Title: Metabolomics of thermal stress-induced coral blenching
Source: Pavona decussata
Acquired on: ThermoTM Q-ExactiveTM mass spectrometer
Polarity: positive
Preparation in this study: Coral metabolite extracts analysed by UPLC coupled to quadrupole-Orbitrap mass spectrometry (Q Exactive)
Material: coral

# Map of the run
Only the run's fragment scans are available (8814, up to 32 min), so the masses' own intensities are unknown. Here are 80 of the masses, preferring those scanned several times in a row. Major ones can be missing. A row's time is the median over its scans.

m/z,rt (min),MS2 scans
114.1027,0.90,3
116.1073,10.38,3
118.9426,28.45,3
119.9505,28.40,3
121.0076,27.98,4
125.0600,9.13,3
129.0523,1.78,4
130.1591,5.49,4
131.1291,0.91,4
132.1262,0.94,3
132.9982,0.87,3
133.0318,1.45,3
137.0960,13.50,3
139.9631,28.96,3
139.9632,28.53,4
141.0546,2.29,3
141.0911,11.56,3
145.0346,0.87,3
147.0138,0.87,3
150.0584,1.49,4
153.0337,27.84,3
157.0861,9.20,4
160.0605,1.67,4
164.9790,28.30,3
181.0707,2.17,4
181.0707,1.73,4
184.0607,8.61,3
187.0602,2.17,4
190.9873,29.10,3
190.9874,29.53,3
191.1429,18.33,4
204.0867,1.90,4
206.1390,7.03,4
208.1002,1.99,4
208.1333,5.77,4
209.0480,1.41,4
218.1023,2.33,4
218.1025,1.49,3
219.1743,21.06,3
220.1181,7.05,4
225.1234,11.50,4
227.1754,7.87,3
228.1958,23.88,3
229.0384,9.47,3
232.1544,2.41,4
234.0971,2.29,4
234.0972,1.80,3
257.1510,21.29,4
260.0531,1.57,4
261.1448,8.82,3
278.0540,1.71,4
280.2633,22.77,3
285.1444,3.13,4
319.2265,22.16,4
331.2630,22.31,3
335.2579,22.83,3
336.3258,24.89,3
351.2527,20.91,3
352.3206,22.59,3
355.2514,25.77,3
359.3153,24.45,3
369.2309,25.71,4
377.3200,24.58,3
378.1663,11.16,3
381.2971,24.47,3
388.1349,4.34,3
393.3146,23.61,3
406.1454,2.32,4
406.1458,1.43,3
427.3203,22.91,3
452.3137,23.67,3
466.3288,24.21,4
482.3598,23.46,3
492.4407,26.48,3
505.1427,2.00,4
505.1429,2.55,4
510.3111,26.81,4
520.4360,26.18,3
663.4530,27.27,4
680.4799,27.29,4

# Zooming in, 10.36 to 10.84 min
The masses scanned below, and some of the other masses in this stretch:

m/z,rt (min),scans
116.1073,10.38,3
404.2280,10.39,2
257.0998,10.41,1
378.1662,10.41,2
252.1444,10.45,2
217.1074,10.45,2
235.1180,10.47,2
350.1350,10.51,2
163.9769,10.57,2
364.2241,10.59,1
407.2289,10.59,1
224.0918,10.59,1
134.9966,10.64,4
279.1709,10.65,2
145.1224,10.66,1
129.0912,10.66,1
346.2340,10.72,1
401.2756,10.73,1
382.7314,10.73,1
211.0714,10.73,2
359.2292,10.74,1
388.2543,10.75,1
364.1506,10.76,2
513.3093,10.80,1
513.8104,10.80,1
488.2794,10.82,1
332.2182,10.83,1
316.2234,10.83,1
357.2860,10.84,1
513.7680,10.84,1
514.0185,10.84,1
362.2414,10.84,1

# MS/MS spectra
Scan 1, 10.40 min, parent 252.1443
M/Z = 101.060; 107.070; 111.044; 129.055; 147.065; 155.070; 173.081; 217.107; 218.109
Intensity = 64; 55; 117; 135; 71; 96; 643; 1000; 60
Tentatively 6-[2-(2-hydroxyethoxy)ethoxy]-6-oxohexanoic acid, O=C(O)CCCCC(=O)OCCOCCO or a related isomer (C10H18O6, [M+NH4]+).
Assigned peaks: 101.060 C5H9O2+ loss of C5H13NO4 | 107.070 C4H11O3+ loss of C6H11NO3 | 111.044 C6H7O2+ | 129.055 C6H9O3+ | 147.065 C6H11O4+ loss of C4H11NO2 | 155.070 C8H11O3+ | 173.081 C8H13O4+ | 217.107 C10H17O5+ loss of H2O + NH3
Structure candidates for C10H18O6 [M+NH4]+, most likely first: 6-[2-(2-hydroxyethoxy)ethoxy]-6-oxohexanoic acid, O=C(O)CCCCC(=O)OCCOCCO (0.41) | bis(2-hydroxyethyl) hexanedioate, O=C(CCCCC(=O)OCCO)OCCO (0.22) | bis(2-hydroxyethyl) 3-methylpentanedioate, CC(CC(=O)OCCO)CC(=O)OCCO (0.04) | none of these (0.33)

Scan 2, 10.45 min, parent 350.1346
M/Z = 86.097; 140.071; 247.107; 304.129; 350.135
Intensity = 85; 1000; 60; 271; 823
Formula only (level 4): ion C16H20N3O6+; adduct uncertain.
Assigned peaks: 86.097 C5H12N+ | 140.071 C7H10NO2+ | 247.107 C13H15N2O3+ loss of C3H5NO3 | 304.129 C15H18N3O4+ loss of CH2O2 | 350.135 C16H20N3O6+ (precursor)

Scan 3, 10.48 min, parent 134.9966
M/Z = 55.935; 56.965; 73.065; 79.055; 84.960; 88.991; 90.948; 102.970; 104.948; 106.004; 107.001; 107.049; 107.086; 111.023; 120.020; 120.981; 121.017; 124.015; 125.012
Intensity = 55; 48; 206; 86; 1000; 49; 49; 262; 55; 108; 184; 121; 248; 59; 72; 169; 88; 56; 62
Reads as metal adduct ion.

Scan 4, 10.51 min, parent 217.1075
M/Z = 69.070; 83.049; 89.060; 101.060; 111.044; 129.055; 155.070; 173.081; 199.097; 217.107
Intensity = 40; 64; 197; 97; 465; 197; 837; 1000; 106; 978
Elutes with scan 1, and together they fit one molecule, C10H18O6, as [M+NH4]+ there and [M+H-H2O]+ here. So this ion is probably C10H17O5+.
Assigned peaks: 69.070 C5H9+ loss of C5H8O5 | 83.049 C5H7O+ loss of C5H10O4 | 89.060 C4H9O2+ loss of C6H8O3 | 101.060 C5H9O2+ loss of C5H8O3 | 111.044 C6H7O2+ loss of C4H10O3 | 129.055 C6H9O3+ loss of C4H8O2 | 155.070 C8H11O3+ loss of C2H6O2 | 173.081 C8H13O4+ loss of C2H4O | 199.097 C10H15O4+ loss of H2O | 217.107 C10H17O5+ (precursor)

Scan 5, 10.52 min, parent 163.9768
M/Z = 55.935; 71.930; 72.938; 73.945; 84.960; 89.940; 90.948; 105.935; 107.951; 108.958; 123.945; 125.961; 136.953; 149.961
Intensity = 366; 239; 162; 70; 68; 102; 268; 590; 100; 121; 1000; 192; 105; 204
Reads as inorganic or metal-containing ion.

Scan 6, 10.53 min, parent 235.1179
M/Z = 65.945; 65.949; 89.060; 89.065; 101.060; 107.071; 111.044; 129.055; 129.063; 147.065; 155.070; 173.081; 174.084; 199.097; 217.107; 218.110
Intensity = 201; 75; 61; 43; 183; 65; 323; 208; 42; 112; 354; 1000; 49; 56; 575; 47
Elutes with scan 1, and together they fit one molecule, C10H18O6, as [M+NH4]+ there and [M+H]+ here. Tentatively 6-[2-(2-hydroxyethoxy)ethoxy]-6-oxohexanoic acid, O=C(O)CCCCC(=O)OCCOCCO (C10H18O6, [M+H]+). Class: Hydroxy acids and derivatives.
Assigned peaks: 89.060 C4H9O2+ loss of C6H10O4 | 101.060 C5H9O2+ loss of C5H10O4 | 107.071 C4H11O3+ loss of C6H8O3 | 111.044 C6H7O2+ | 129.055 C6H9O3+ loss of C4H10O3 | 147.065 C6H11O4+ loss of C4H8O2 | 155.070 C8H11O3+ | 173.081 C8H13O4+ loss of C2H6O2 | 199.097 C10H15O4+ loss of 2 H2O | 217.107 C10H17O5+ loss of H2O
Structure candidates for C10H18O6 [M+H]+, most likely first: 6-[2-(2-hydroxyethoxy)ethoxy]-6-oxohexanoic acid, O=C(O)CCCCC(=O)OCCOCCO (0.52) | bis(2-hydroxyethyl) hexanedioate, O=C(CCCCC(=O)OCCO)OCCO (0.18) | none of these (0.30)

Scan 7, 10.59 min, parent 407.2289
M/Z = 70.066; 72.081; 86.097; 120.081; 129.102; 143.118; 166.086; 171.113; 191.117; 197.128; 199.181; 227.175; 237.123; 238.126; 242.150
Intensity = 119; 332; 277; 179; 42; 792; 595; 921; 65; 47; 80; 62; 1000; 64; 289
Likely formula C20H30N4O5 ([M+H]+, ion C20H31N4O5+). Class: Polypeptides.
Assigned peaks: 70.066 C4H8N+ | 72.081 C4H10N+ | 86.097 C5H12N+ | 120.081 C8H10N+ | 129.102 C6H13N2O+ | 143.118 C7H15N2O+ | 166.086 C9H12NO2+ | 171.113 C8H15N2O2+ | 199.181 C11H23N2O+ | 227.175 C12H23N2O2+ loss of C8H8N2O3 | 237.123 C12H17N2O3+ loss of C8H14N2O2 | 242.150 C11H20N3O3+ loss of C9H11NO2

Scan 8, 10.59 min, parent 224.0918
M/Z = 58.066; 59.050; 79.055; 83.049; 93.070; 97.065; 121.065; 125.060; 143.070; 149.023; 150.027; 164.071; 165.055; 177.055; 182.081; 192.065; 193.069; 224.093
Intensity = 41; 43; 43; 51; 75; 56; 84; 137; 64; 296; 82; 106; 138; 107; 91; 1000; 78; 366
The ion is C11H14NO4+.
Assigned peaks: 58.066 C3H8N+ loss of C8H6O4 | 59.050 C3H7O+ loss of C8H7NO3 | 79.055 C6H7+ loss of C5H7NO4 | 83.049 C5H7O+ loss of C6H7NO3 | 93.070 C7H9+ loss of C4H5NO4 | 97.065 C6H9O+ loss of C5H5NO3 | 121.065 C8H9O+ loss of C3H5NO3 | 125.060 C7H9O2+ loss of C4H5NO2 | 143.070 C7H11O3+ loss of C4H3NO | 149.023 C8H5O3+ loss of C3H9NO | 164.071 C9H10NO2+ loss of C2H4O2 | 165.055 C9H9O3+ loss of C2H5NO | 177.055 C10H9O3+ loss of CH5NO | 182.081 C9H12NO3+ loss of C2H2O | 192.065 C10H10NO3+ loss of CH4O | 224.093 C11H14NO4+ (precursor)

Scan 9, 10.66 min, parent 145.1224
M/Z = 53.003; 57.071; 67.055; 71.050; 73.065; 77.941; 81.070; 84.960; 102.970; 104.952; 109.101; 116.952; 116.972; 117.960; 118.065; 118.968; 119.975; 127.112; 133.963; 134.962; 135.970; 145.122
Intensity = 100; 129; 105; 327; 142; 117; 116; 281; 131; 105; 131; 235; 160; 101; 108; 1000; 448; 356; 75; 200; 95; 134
Likely formula C8H16O2 ([M+H]+, ion C8H17O2+). Much of the strong signal is not assigned to this ion.

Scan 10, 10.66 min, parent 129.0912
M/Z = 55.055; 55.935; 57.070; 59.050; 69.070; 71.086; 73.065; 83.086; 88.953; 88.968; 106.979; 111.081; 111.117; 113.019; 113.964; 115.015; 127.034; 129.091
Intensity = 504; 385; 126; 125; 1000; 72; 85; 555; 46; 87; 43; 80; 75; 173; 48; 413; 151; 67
Likely formula C7H12O2 ([M+H]+, ion C7H13O2+).
Assigned peaks: 55.055 C4H7+ loss of C3H6O2 | 57.070 C4H9+ loss of C3H4O2 | 59.050 C3H7O+ loss of C4H6O | 69.070 C5H9+ loss of C2H4O2 | 71.086 C5H11+ loss of C2H2O2 | 73.065 C4H9O+ loss of C3H4O | 83.086 C6H11+ loss of CH2O2 | 111.081 C7H11O+ loss of H2O | 129.091 C7H13O2+ (precursor)

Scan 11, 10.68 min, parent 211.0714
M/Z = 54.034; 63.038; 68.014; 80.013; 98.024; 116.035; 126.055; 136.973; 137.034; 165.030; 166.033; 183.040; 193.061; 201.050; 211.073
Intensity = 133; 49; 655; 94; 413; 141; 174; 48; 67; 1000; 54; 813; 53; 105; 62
Likely formula C9H10N2O4 ([M+H]+, ion C9H11N2O4+). Class: Carboxylic acids and derivatives.
Assigned peaks: 54.034 C3H4N+ loss of C6H7NO4 | 68.014 C3H2NO+ loss of C6H9NO3 | 80.013 C4H2NO+ loss of C5H9NO3 | 98.024 C4H4NO2+ loss of C5H7NO2 | 116.035 C4H6NO3+ loss of C5H5NO | 126.055 C6H8NO2+ loss of C3H3NO2 | 137.034 C6H5N2O2+ loss of C3H6O2 | 165.030 C7H5N2O3+ loss of C2H6O | 183.040 C7H7N2O4+ loss of C2H4 | 193.061 C9H9N2O3+ loss of H2O | 211.073 C9H11N2O4+ (precursor)
Structure candidates for C9H10N2O4 [M+H]+, most likely first: CCOC(=O)C(C#N)COC(=O)CC#N (in silico) (0.11) | 3-(2-cyanoacetyl)oxypropyl 2-cyanoacetate, N#CCC(=O)OCCCOC(=O)CC#N (0.04) | none of these (0.85)

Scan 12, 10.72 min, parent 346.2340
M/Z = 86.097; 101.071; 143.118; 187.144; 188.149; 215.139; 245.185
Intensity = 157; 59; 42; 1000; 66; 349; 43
Likely formula C16H31N3O5 ([M+H]+, ion C16H32N3O5+).
Assigned peaks: 86.097 C5H12N+ | 101.071 C4H9N2O+ | 143.118 C7H15N2O+ | 187.144 C9H19N2O2+ loss of C7H13NO3 | 215.139 C10H19N2O3+ loss of C6H13NO2
Structure candidates for C16H31N3O5 [M+H]+, most likely first: Thr-Ile-Ile, CCC(C)C(NC(=O)C(NC(=O)C(N)C(C)O)C(C)CC)C(=O)O (0.13) | Thr-Ile-Leu, CCC(C)C(NC(=O)C(N)C(C)O)C(=O)NC(CC(C)C)C(=O)O (0.07) | Thr-Leu-Ile, CCC(C)C(NC(=O)C(CC(C)C)NC(=O)C(N)C(C)O)C(=O)O (0.05) | none of these (0.75)

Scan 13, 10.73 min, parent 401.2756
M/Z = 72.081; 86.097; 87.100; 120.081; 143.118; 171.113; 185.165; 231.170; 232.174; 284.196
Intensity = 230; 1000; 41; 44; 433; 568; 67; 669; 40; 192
Likely formula C19H36N4O5 ([M+H]+, ion C19H37N4O5+).
Assigned peaks: 72.081 C4H10N+ | 86.097 C5H12N+ | 120.081 C8H10N+ | 143.118 C7H15N2O+ | 171.113 C8H15N2O2+ | 185.165 C10H21N2O+ | 231.170 C11H23N2O3+ loss of C8H14N2O2

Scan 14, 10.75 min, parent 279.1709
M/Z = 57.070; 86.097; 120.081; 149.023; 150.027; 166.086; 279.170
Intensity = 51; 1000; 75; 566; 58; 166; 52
Likely formula C15H22N2O3 ([M+H]+, ion C15H23N2O3+). Class: Carboxylic acids and derivatives.
Assigned peaks: 57.070 C4H9+ | 86.097 C5H12N+ loss of C10H11NO3 | 120.081 C8H10N+ loss of C7H13NO3 | 149.023 C8H5O3+ loss of C7H18N2 | 166.086 C9H12NO2+ loss of C6H11NO | 279.170 C15H23N2O3+ (precursor)
Structure candidates for C15H22N2O3 [M+H]+, most likely first: H-Ile-Phe, CCC(C)C(N)C(=O)NC(Cc1ccccc1)C(=O)O (0.17) | H-Leu-Phe-OH, CC(C)CC(N)C(=O)NC(Cc1ccccc1)C(=O)O (0.06) | none of these (0.77)

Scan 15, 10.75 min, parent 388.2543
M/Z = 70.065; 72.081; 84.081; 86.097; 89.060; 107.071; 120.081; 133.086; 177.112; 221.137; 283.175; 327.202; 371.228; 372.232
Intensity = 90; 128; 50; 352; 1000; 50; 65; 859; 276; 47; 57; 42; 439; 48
The ion is C16H38NO9+. Class: Organooxygen compounds.
Assigned peaks: 89.060 C4H9O2+ | 107.071 C4H11O3+ | 133.086 C6H13O3+ | 177.112 C8H17O4+ | 283.175 C12H27O7+ loss of C4H11NO2 | 327.202 C14H31O8+ loss of C2H7NO | 371.228 C16H35O9+ loss of NH3

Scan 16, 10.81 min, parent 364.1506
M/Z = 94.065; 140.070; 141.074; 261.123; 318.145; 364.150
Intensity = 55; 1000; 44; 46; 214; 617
Best ion formula, uncertain: C17H22N3O6+.
Assigned peaks: 94.065 C6H8N+ | 140.070 C7H10NO2+ | 318.145 C16H20N3O4+ loss of CH2O2 | 364.150 C17H22N3O6+ (precursor)

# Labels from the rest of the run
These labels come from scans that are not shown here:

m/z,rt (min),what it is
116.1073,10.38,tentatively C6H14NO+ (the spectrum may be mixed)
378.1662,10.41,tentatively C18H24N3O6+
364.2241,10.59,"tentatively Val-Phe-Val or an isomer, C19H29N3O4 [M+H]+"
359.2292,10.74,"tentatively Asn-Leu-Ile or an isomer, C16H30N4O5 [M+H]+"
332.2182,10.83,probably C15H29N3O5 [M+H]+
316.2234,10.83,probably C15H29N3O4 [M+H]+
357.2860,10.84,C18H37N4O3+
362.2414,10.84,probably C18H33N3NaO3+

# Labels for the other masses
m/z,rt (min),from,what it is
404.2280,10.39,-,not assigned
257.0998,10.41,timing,"probably [M+Na]+ of the molecule that gives 235.1180 (C10H18O6), usually a lab contaminant"
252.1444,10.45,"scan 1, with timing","probably [M+NH4]+ of the molecule that gives 235.1180 (C10H18O6), usually a lab contaminant"
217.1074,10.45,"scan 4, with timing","probably [M+H-H2O]+ of the molecule that gives 235.1180 (C10H18O6), usually a lab contaminant"
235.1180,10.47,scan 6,"tentatively 6-[2-(2-hydroxyethoxy)ethoxy]-6-oxohexanoic acid, C10H18O6 [M+H]+, usually a lab contaminant"
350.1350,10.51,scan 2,C16H20N3O6+
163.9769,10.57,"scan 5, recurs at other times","probably an inorganic or metal-containing ion (perhaps background, or a peak's tail)"
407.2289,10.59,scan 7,probably C20H30N4O5 [M+H]+
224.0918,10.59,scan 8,C11H14NO4+
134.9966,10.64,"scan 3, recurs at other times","probably a metal adduct ion (perhaps background, or a peak's tail)"
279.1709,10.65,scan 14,probably C15H22N2O3 [M+H]+
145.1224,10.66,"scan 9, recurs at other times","probably C8H16O2 [M+H]+ (the spectrum may be mixed) (perhaps background, or a peak's tail)"
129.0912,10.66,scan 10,probably C7H12O2 [M+H]+
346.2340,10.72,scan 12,probably C16H31N3O5 [M+H]+
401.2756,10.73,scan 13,probably C19H36N4O5 [M+H]+
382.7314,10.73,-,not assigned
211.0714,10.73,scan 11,probably C9H10N2O4 [M+H]+
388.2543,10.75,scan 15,C16H38NO9+
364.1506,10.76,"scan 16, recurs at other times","tentatively C17H22N3O6+ (perhaps background, or a peak's tail)"
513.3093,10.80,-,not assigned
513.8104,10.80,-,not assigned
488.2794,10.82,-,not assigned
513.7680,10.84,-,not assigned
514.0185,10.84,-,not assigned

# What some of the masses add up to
- At 10.47 min, 4 masses probably come from one molecule, tentatively 6-[2-(2-hydroxyethoxy)ethoxy]-6-oxohexanoic acid (C10H18O6), usually a lab contaminant: 235.1180 [M+H]+, 257.0998 [M+Na]+, 252.1444 [M+NH4]+ and 217.1074 [M+H-H2O]+.